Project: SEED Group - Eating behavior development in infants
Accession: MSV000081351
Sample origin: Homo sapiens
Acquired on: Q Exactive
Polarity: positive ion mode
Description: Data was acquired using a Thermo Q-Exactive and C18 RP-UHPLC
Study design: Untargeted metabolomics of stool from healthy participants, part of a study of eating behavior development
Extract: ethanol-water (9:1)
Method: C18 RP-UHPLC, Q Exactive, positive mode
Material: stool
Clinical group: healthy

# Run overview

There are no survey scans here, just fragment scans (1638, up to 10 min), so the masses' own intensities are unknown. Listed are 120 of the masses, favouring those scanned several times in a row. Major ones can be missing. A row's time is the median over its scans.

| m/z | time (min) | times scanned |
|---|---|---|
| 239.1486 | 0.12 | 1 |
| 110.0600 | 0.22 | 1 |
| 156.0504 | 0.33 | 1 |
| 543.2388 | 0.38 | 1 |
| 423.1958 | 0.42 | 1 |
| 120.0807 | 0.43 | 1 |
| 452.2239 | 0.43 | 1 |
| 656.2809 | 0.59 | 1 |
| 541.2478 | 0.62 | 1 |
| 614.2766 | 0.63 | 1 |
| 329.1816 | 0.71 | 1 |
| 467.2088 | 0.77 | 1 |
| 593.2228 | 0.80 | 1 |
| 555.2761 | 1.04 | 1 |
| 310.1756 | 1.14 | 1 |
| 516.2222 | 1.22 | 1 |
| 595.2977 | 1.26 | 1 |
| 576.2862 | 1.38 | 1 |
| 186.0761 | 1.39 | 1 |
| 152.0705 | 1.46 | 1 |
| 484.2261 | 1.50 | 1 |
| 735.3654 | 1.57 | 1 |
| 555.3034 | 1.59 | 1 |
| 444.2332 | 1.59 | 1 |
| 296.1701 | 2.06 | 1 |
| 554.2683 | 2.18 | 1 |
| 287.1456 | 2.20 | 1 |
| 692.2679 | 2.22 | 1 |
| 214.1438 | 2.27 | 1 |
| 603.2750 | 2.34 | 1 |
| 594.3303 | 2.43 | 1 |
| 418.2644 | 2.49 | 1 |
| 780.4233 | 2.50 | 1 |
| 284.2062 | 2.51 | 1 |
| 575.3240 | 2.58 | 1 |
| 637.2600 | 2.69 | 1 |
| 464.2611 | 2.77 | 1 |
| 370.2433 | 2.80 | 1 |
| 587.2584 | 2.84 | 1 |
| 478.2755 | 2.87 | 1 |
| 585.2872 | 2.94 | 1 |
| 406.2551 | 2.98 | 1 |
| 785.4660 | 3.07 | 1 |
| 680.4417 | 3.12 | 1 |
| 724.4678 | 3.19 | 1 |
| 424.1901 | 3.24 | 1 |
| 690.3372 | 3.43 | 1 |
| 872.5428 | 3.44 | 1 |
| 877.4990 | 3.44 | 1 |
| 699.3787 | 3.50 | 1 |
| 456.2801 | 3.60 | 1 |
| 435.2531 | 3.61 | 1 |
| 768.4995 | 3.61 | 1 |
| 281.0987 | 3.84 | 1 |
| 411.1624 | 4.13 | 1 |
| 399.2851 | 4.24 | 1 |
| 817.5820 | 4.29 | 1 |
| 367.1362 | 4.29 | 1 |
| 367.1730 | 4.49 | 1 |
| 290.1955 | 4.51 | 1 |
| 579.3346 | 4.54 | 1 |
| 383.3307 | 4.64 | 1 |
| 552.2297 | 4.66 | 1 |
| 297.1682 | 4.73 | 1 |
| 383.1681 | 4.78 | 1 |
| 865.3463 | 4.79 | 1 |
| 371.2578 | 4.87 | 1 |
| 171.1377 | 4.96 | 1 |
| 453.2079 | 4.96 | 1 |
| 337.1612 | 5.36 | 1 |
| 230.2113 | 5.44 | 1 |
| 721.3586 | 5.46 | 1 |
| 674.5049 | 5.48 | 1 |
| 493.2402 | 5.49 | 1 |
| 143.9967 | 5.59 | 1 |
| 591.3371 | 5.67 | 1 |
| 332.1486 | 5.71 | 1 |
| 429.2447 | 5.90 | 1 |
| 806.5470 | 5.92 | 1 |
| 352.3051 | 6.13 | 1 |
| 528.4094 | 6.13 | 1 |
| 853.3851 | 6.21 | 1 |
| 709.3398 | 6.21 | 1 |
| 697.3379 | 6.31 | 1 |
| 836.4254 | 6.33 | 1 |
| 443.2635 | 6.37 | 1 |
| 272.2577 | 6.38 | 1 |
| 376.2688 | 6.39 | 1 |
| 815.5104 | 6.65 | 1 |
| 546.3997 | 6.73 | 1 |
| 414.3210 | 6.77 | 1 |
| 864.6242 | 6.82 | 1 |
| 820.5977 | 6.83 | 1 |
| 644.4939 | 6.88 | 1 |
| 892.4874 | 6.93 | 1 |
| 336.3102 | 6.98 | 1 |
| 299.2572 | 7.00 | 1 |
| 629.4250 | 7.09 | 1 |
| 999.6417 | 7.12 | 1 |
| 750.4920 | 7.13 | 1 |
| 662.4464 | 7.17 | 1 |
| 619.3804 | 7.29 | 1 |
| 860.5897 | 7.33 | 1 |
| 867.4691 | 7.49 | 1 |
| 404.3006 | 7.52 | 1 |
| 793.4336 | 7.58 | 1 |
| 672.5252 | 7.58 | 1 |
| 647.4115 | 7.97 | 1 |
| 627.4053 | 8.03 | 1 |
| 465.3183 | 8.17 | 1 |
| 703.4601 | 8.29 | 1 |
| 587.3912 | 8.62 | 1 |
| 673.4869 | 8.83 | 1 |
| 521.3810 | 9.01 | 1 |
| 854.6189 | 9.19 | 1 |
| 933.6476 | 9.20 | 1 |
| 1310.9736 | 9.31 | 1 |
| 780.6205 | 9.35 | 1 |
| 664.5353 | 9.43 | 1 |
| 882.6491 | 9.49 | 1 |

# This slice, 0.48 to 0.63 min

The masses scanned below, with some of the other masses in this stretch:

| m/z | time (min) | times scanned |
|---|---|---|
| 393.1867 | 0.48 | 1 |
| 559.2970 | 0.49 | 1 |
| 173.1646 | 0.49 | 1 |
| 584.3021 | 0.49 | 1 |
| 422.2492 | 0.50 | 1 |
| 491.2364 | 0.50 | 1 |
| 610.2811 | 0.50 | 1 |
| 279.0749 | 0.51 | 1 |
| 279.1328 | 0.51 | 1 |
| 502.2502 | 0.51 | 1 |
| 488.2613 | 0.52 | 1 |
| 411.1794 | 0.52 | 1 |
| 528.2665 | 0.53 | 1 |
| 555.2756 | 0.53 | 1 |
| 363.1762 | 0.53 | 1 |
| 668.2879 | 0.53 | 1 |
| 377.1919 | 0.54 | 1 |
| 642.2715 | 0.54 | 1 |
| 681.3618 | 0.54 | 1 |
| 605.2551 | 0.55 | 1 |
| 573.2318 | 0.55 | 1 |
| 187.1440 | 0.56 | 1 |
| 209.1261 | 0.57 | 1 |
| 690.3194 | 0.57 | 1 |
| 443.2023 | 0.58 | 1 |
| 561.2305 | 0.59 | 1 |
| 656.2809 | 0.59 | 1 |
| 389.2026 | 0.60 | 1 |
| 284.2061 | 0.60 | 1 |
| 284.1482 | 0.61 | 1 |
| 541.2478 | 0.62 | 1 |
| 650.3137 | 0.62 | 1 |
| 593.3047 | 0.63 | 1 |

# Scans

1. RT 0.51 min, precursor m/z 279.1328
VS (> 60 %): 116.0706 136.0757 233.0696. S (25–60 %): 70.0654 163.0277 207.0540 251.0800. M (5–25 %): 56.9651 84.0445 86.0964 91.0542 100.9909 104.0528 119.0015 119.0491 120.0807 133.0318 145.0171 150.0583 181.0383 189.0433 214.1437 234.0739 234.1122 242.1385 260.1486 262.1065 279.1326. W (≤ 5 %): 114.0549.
Composition C14H19N2O4+; not identified further. Possibly formed in the source.

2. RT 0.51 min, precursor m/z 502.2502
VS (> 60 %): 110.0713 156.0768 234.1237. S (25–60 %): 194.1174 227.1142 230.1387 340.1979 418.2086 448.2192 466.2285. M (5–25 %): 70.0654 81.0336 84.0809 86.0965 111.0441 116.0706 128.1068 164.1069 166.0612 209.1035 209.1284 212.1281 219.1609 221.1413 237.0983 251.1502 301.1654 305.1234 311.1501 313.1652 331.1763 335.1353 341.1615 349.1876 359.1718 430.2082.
Tentative composition C21H36N5O9+.
Assigned peaks: 70.0654: C4H8N+ | 81.0336: C5H5O+ | 84.0809: C5H10N+ | 86.0965: C5H12N+ | 110.0713: C5H8N3+ | 111.0441: C6H7O2+ | 116.0706: C5H10NO2+ | 128.1068: C7H14NO+ | 156.0768: C6H10N3O2+ | 164.1069: C10H14NO+ | 166.0612: C7H8N3O2+ | 194.1174: C11H16NO2+ | 209.1035: C9H13N4O2+ | 209.1284: C11H17N2O2+ | 212.1281: C11H18NO3+ | 219.1609: C12H19N4+ | 221.1413: C13H19NO2+• | 227.1142: C9H15N4O3+ | 230.1387: C11H20NO4+ | 234.1237: C12H16N3O2+ | 237.0983: C10H13N4O3+ | 251.1502: C12H19N4O2+ | 301.1654: C15H25O6+ | 305.1234: C13H21O8+ | 313.1652: C16H25O6+ | 335.1353: C17H21NO6+• | 340.1979: C15H26N5O4+ | 341.1615: C18H21N4O3+ | 349.1876: C17H25N4O4+ | 359.1718: C18H23N4O4+ | 418.2086: C20H28N5O5+ | 448.2192: C21H30N5O6+ | 466.2285: C21H32N5O7+

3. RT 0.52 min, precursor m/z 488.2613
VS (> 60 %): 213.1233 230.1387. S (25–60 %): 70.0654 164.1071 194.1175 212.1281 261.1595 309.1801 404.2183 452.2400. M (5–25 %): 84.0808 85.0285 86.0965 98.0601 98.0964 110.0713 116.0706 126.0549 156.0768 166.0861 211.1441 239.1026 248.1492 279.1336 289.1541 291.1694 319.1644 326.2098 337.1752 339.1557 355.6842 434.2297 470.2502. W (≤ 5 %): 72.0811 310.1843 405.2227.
C22H38N3O9+; most likely C22H37N3O9 as [M+H]+. No structure assigned.
Structure candidates for C22H37N3O9 [M+H]+, most likely first: CC(C)CC(NCC(=O)C(O)C(O)C(O)CO)C(=O)N1CCCC1C(=O)N1CCCC1C(=O)O (in silico), p=0.09 | CCC(C)C(NCC(=O)C(O)C(O)C(O)CO)C(=O)N1CCCC1C(=O)N1CCCC1C(=O)O (in silico), p=0.05 | none of these, p=0.86
Assigned peaks: 70.0654: C4H8N+ | 72.0811: C4H10N+ | 84.0808: C5H10N+ | 85.0285: C4H5O2+ | 86.0965: C5H12N+ | 98.0601: C5H8NO+ | 98.0964: C6H12N+ | 110.0713: C5H8N3+ | 116.0706: C5H10NO2+ | 126.0549: C6H8NO2+ | 156.0768: C6H10N3O2+ | 164.1071: C10H14NO+ | 166.0861: C9H12NO2+ | 194.1175: C11H16NO2+ | 211.1441: C11H19N2O2+ | 212.1281: C11H18NO3+ | 213.1233: C10H17N2O3+ | 230.1387: C11H20NO4+ | 239.1026: C11H15N2O4+ | 248.1492: C11H22NO5+ | 261.1595: C15H21N2O2+ | 279.1336: C14H19N2O4+ | 291.1694: C16H23N2O3+ | 309.1801: C16H25N2O4+ | 337.1752: C17H25N2O5+ | 339.1557: C16H23N2O6+ | 404.2183: C21H30N3O5+ | 434.2297: C22H32N3O6+ | 452.2400: C22H34N3O7+ | 470.2502: C22H36N3O8+

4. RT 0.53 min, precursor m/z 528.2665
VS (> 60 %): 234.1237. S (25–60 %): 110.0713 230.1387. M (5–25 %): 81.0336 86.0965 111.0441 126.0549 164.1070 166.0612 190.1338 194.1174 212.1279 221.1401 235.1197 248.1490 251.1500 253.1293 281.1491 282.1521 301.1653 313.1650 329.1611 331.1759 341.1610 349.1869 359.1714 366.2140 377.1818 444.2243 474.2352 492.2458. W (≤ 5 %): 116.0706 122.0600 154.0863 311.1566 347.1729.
C23H38N5O9+; most likely C23H37N5O9 as [M+H]+. No structure assigned.
Structure candidates for C23H37N5O9 [M+H]+, most likely first: CC(C)CC(NCC(=O)C(O)C(O)C(O)CO)C(=O)NC(Cc1cnc[nH]1)C(=O)N1CCCC1C(=O)O (in silico), p=0.17 | CCC(C)C(NCC(=O)C(O)C(O)C(O)CO)C(=O)NC(Cc1cnc[nH]1)C(=O)N1CCCC1C(=O)O (in silico), p=0.03 | none of these, p=0.80
Assigned peaks: 81.0336: C5H5O+ | 86.0965: C5H12N+ | 110.0713: C5H8N3+ | 111.0441: C6H7O2+ | 116.0706: C5H10NO2+ | 122.0600: C7H8NO+ | 126.0549: C6H8NO2+ | 154.0863: C8H12NO2+ | 164.1070: C10H14NO+ | 166.0612: C7H8N3O2+ | 190.1338: C11H16N3+ | 194.1174: C11H16NO2+ | 212.1279: C11H18NO3+ | 221.1401: C11H17N4O+ | 230.1387: C11H20NO4+ | 234.1237: C12H16N3O2+ | 235.1197: C11H15N4O2+ | 248.1490: C11H22NO5+ | 251.1500: C12H19N4O2+ | 253.1293: C11H17N4O3+ | 281.1491: C14H21N2O4+ | 311.1566: C10H23N4O7+ | 313.1650: C16H25O6+ | 329.1611: C19H23NO4+• | 349.1869: C17H25N4O4+ | 359.1714: C20H25NO5+• | 366.2140: C17H28N5O4+ | 444.2243: C22H30N5O5+ | 474.2352: C23H32N5O6+ | 492.2458: C23H34N5O7+

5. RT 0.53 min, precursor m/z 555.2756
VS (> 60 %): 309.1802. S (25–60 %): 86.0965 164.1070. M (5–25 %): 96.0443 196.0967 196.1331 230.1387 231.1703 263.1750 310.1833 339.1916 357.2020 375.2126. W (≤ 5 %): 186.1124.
Tentative composition C23H43N2O13+.
Assigned peaks: 86.0965: C5H12N+ | 96.0443: C5H6NO+ | 164.1070: C10H14NO+ | 186.1124: C9H16NO3+ | 196.0967: C10H14NO3+ | 196.1331: C11H18NO2+ | 230.1387: C11H20NO4+ | 231.1703: C11H23N2O3+ | 263.1750: C15H23N2O2+ | 357.2020: C17H29N2O6+ | 375.2126: C17H31N2O7+

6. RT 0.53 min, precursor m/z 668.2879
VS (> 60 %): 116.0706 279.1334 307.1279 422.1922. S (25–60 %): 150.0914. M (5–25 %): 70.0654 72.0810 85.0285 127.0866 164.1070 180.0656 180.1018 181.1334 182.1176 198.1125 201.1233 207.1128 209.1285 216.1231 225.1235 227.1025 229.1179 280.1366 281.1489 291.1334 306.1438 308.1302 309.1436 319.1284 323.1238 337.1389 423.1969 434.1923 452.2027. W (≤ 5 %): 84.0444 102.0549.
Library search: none. No formula scored well. By mass alone: 164.1070 C10H14NO+, 150.0914 C9H12NO+, 127.0866 C6H11N2O+, 116.0706 C5H10NO2+, 85.0285 C4H5O2+, 72.0810 C4H10N+, 70.0654 C4H8N+.

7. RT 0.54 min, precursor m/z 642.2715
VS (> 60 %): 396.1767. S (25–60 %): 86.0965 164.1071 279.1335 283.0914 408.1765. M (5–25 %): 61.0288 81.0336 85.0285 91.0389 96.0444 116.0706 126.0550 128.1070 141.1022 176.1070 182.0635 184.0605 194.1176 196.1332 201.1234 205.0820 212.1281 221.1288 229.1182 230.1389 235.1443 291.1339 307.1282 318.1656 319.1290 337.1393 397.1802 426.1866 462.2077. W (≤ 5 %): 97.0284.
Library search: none. No formula scored well. By mass alone: 164.1071 C10H14NO+, 141.1022 C7H13N2O+, 128.1070 C7H14NO+, 126.0550 C6H8NO2+, 116.0706 C5H10NO2+, 96.0444 C5H6NO+, 91.0389 C3H7O3+, 86.0965 C5H12N+, 85.0285 C4H5O2+, 81.0336 C5H5O+, 61.0288 C2H5O2+.

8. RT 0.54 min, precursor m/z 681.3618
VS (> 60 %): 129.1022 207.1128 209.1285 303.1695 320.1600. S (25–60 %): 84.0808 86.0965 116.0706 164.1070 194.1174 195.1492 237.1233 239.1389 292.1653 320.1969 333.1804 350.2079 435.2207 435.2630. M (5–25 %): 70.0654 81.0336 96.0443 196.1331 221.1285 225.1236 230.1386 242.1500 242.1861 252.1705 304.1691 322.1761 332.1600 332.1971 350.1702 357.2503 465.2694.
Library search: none. No formula scored well. By mass alone: 164.1070 C10H14NO+, 129.1022 C6H13N2O+, 116.0706 C5H10NO2+, 96.0443 C5H6NO+, 86.0965 C5H12N+, 84.0808 C5H10N+, 81.0336 C5H5O+, 70.0654 C4H8N+.

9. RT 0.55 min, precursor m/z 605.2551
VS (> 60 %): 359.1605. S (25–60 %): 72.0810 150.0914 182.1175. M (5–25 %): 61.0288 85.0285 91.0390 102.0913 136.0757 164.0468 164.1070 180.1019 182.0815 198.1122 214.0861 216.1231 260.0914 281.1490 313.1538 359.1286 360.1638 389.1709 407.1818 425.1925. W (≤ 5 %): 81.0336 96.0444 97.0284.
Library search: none. No formula scored well. Precursor loses C12H20O10 to 281.1490. By mass alone: 164.1070 C10H14NO+, 150.0914 C9H12NO+, 136.0757 C8H10NO+, 102.0913 C5H12NO+, 91.0390 C3H7O3+, 85.0285 C4H5O2+, 72.0810 C4H10N+, 61.0288 C2H5O2+.

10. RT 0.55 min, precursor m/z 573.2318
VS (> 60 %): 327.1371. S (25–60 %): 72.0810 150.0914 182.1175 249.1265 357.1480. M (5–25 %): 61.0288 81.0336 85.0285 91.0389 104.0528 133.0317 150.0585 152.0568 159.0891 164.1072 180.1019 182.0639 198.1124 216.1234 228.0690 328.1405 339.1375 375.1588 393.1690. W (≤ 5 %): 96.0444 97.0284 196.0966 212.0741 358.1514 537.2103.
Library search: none. No formula scored well. Precursor loses C6H12O6 to 393.1690, C12H20O10 to 249.1265. By mass alone: 164.1072 C10H14NO+, 150.0914 C9H12NO+, 91.0389 C3H7O3+, 85.0285 C4H5O2+, 81.0336 C5H5O+, 72.0810 C4H10N+, 61.0288 C2H5O2+.

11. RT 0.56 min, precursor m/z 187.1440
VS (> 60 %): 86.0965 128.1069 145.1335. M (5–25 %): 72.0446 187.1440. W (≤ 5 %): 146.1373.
Level 2: N-(5-acetamidopentyl)acetamide | C9H18N2O2 | [M+H]+ | CC(=O)NCCCCCNC(C)=O Isomers are not excluded. Compound class: Organic acids and derivatives / Carboxylic acids and derivatives.
Assigned peaks: 72.0446: C3H6NO+ | 86.0965: C5H12N+ | 128.1069: C7H14NO+ (piece *CCCCCNC(C)=O) | 145.1335: C7H17N2O+ | 187.1440: C9H19N2O2+ (precursor)

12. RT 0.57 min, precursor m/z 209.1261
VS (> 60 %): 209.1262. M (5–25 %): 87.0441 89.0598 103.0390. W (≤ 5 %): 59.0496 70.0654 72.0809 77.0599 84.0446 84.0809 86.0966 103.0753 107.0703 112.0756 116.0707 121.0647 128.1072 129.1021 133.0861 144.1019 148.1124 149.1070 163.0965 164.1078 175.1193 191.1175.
Comes out with scan 11, and together they fit one molecule, C9H18N2O2, as [M+H]+ there and [M+Na]+ here. So this ion is probably C9H18N2NaO2+.
Assigned peaks: 59.0496: C3H7O+ | 70.0654: C4H8N+ | 72.0809: C4H10N+ | 77.0599: C3H9O2+ | 84.0446: C4H6NO+ | 84.0809: C5H10N+ | 86.0966: C5H12N+ | 87.0441: C4H7O2+ | 103.0753: C5H11O2+ | 112.0756: C6H10NO+ | 116.0707: C5H10NO2+ | 121.0647: C8H9O+ | 128.1072: C7H14NO+ | 129.1021: C6H13N2O+ | 144.1019: C7H14NO2+ | 149.1070: C9H13N2+ | 209.1262: C9H18N2NaO2+ (precursor)

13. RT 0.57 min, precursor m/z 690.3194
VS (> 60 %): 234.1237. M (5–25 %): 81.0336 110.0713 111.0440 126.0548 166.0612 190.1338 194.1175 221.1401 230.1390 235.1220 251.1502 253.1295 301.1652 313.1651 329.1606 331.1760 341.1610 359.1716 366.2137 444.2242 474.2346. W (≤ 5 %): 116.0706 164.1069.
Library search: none. No formula scored well. By mass alone: 126.0548 C6H8NO2+, 111.0440 C6H7O2+, 110.0713 C5H8N3+, 81.0336 C5H5O+.

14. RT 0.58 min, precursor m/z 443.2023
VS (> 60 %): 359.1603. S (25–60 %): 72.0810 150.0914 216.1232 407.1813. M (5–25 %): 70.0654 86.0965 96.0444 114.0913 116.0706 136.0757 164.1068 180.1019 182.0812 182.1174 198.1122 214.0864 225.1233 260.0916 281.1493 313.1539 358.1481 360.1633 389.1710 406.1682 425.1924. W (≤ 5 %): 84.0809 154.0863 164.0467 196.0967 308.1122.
C20H31N2O9+; most likely C20H30N2O9 as [M+H]+. No structure assigned. Class: Carboxylic acids and derivatives.
Structure candidates for C20H30N2O9 [M+H]+, most likely first: CC(C)C(NCC1(O)OCC(O)C(O)C1O)C(=O)NC(Cc1ccc(O)cc1)C(=O)O, p=0.10 | CC(C)C(NCC(=O)C(O)C(O)C(O)CO)C(=O)NC(Cc1ccc(O)cc1)C(=O)O (in silico), p=0.06 | none of these, p=0.84
Assigned peaks: 70.0654: C4H8N+ | 72.0810: C4H10N+ | 84.0809: C5H10N+ | 86.0965: C5H12N+ | 96.0444: C5H6NO+ | 114.0913: C6H12NO+ | 116.0706: C5H10NO2+ | 136.0757: C8H10NO+ | 150.0914: C9H12NO+ | 154.0863: C8H12NO2+ | 164.1068: C10H14NO+ | 180.1019: C10H14NO2+ | 182.0812: C9H12NO3+ | 182.1174: C10H16NO2+ | 196.0967: C10H14NO3+ | 198.1122: C10H16NO3+ | 214.0864: C13H12NO2+ | 216.1232: C10H18NO4+ | 225.1233: C11H17N2O3+ | 281.1493: C14H21N2O4+ | 308.1122: C15H18NO6+ | 313.1539: C18H21N2O3+ | 359.1603: C19H23N2O5+ | 389.1710: C20H25N2O6+ | 407.1813: C20H27N2O7+ | 425.1924: C20H29N2O8+

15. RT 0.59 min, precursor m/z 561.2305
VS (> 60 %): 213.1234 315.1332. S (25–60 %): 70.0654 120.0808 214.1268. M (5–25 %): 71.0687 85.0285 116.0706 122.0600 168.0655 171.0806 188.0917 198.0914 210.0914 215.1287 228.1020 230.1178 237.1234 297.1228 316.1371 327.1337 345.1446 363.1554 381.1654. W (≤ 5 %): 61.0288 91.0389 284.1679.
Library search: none. No formula scored well. By mass alone: 168.0655 C8H10NO3+, 122.0600 C7H8NO+, 120.0808 C8H10N+, 116.0706 C5H10NO2+, 85.0285 C4H5O2+, 70.0654 C4H8N+.

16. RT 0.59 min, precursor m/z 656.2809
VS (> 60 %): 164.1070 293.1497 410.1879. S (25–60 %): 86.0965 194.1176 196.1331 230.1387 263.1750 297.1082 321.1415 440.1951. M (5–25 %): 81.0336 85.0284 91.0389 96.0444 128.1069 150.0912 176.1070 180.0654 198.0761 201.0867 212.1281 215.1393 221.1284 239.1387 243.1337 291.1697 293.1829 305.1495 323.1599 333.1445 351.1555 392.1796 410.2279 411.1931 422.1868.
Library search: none. No formula scored well. By mass alone: 164.1070 C10H14NO+, 150.0912 C9H12NO+, 128.1069 C7H14NO+, 96.0444 C5H6NO+, 91.0389 C3H7O3+, 86.0965 C5H12N+, 85.0284 C4H5O2+, 81.0336 C5H5O+.

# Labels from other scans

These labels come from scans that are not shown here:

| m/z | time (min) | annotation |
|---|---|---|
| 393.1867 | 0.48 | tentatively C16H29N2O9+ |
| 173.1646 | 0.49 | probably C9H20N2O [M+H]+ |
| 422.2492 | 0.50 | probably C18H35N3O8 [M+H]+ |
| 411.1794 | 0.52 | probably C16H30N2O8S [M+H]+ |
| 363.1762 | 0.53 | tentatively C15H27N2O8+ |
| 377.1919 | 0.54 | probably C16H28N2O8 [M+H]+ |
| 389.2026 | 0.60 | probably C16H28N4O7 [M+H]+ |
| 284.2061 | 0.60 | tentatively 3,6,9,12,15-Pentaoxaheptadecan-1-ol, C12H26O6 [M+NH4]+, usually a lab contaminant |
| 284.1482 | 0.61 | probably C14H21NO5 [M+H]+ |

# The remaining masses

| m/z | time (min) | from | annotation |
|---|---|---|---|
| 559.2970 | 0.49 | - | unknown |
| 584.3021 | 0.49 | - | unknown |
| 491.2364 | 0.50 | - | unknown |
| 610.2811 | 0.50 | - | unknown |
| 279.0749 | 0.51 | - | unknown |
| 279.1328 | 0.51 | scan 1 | probably C14H19N2O4+ |
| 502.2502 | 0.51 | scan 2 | tentatively C21H36N5O9+ |
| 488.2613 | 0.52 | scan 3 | probably C22H37N3O9 [M+H]+ |
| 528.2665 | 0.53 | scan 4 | probably C23H37N5O9 [M+H]+ |
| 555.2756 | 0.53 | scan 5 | tentatively C23H43N2O13+ |
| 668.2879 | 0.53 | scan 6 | unknown |
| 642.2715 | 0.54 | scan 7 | unknown |
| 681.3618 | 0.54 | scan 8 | unknown |
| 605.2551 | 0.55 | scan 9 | unknown |
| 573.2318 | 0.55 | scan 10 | unknown |
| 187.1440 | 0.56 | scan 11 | putatively N-(5-acetamidopentyl)acetamide, C9H18N2O2 [M+H]+ |
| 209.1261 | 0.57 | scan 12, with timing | probably [M+Na]+ of the molecule that gives 187.1440 (putatively N-(5-acetamidopentyl)acetamide) |
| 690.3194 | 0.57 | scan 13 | unknown |
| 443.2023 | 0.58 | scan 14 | probably C20H30N2O9 [M+H]+ |
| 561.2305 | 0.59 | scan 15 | unknown |
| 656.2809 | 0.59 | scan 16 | unknown |
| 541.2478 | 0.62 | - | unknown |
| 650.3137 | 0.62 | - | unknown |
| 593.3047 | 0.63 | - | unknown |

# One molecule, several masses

- At 0.56 min, 2 masses probably come from one molecule, putatively N-(5-acetamidopentyl)acetamide (C9H18N2O2): 187.1440 [M+H]+ and 209.1261 [M+Na]+.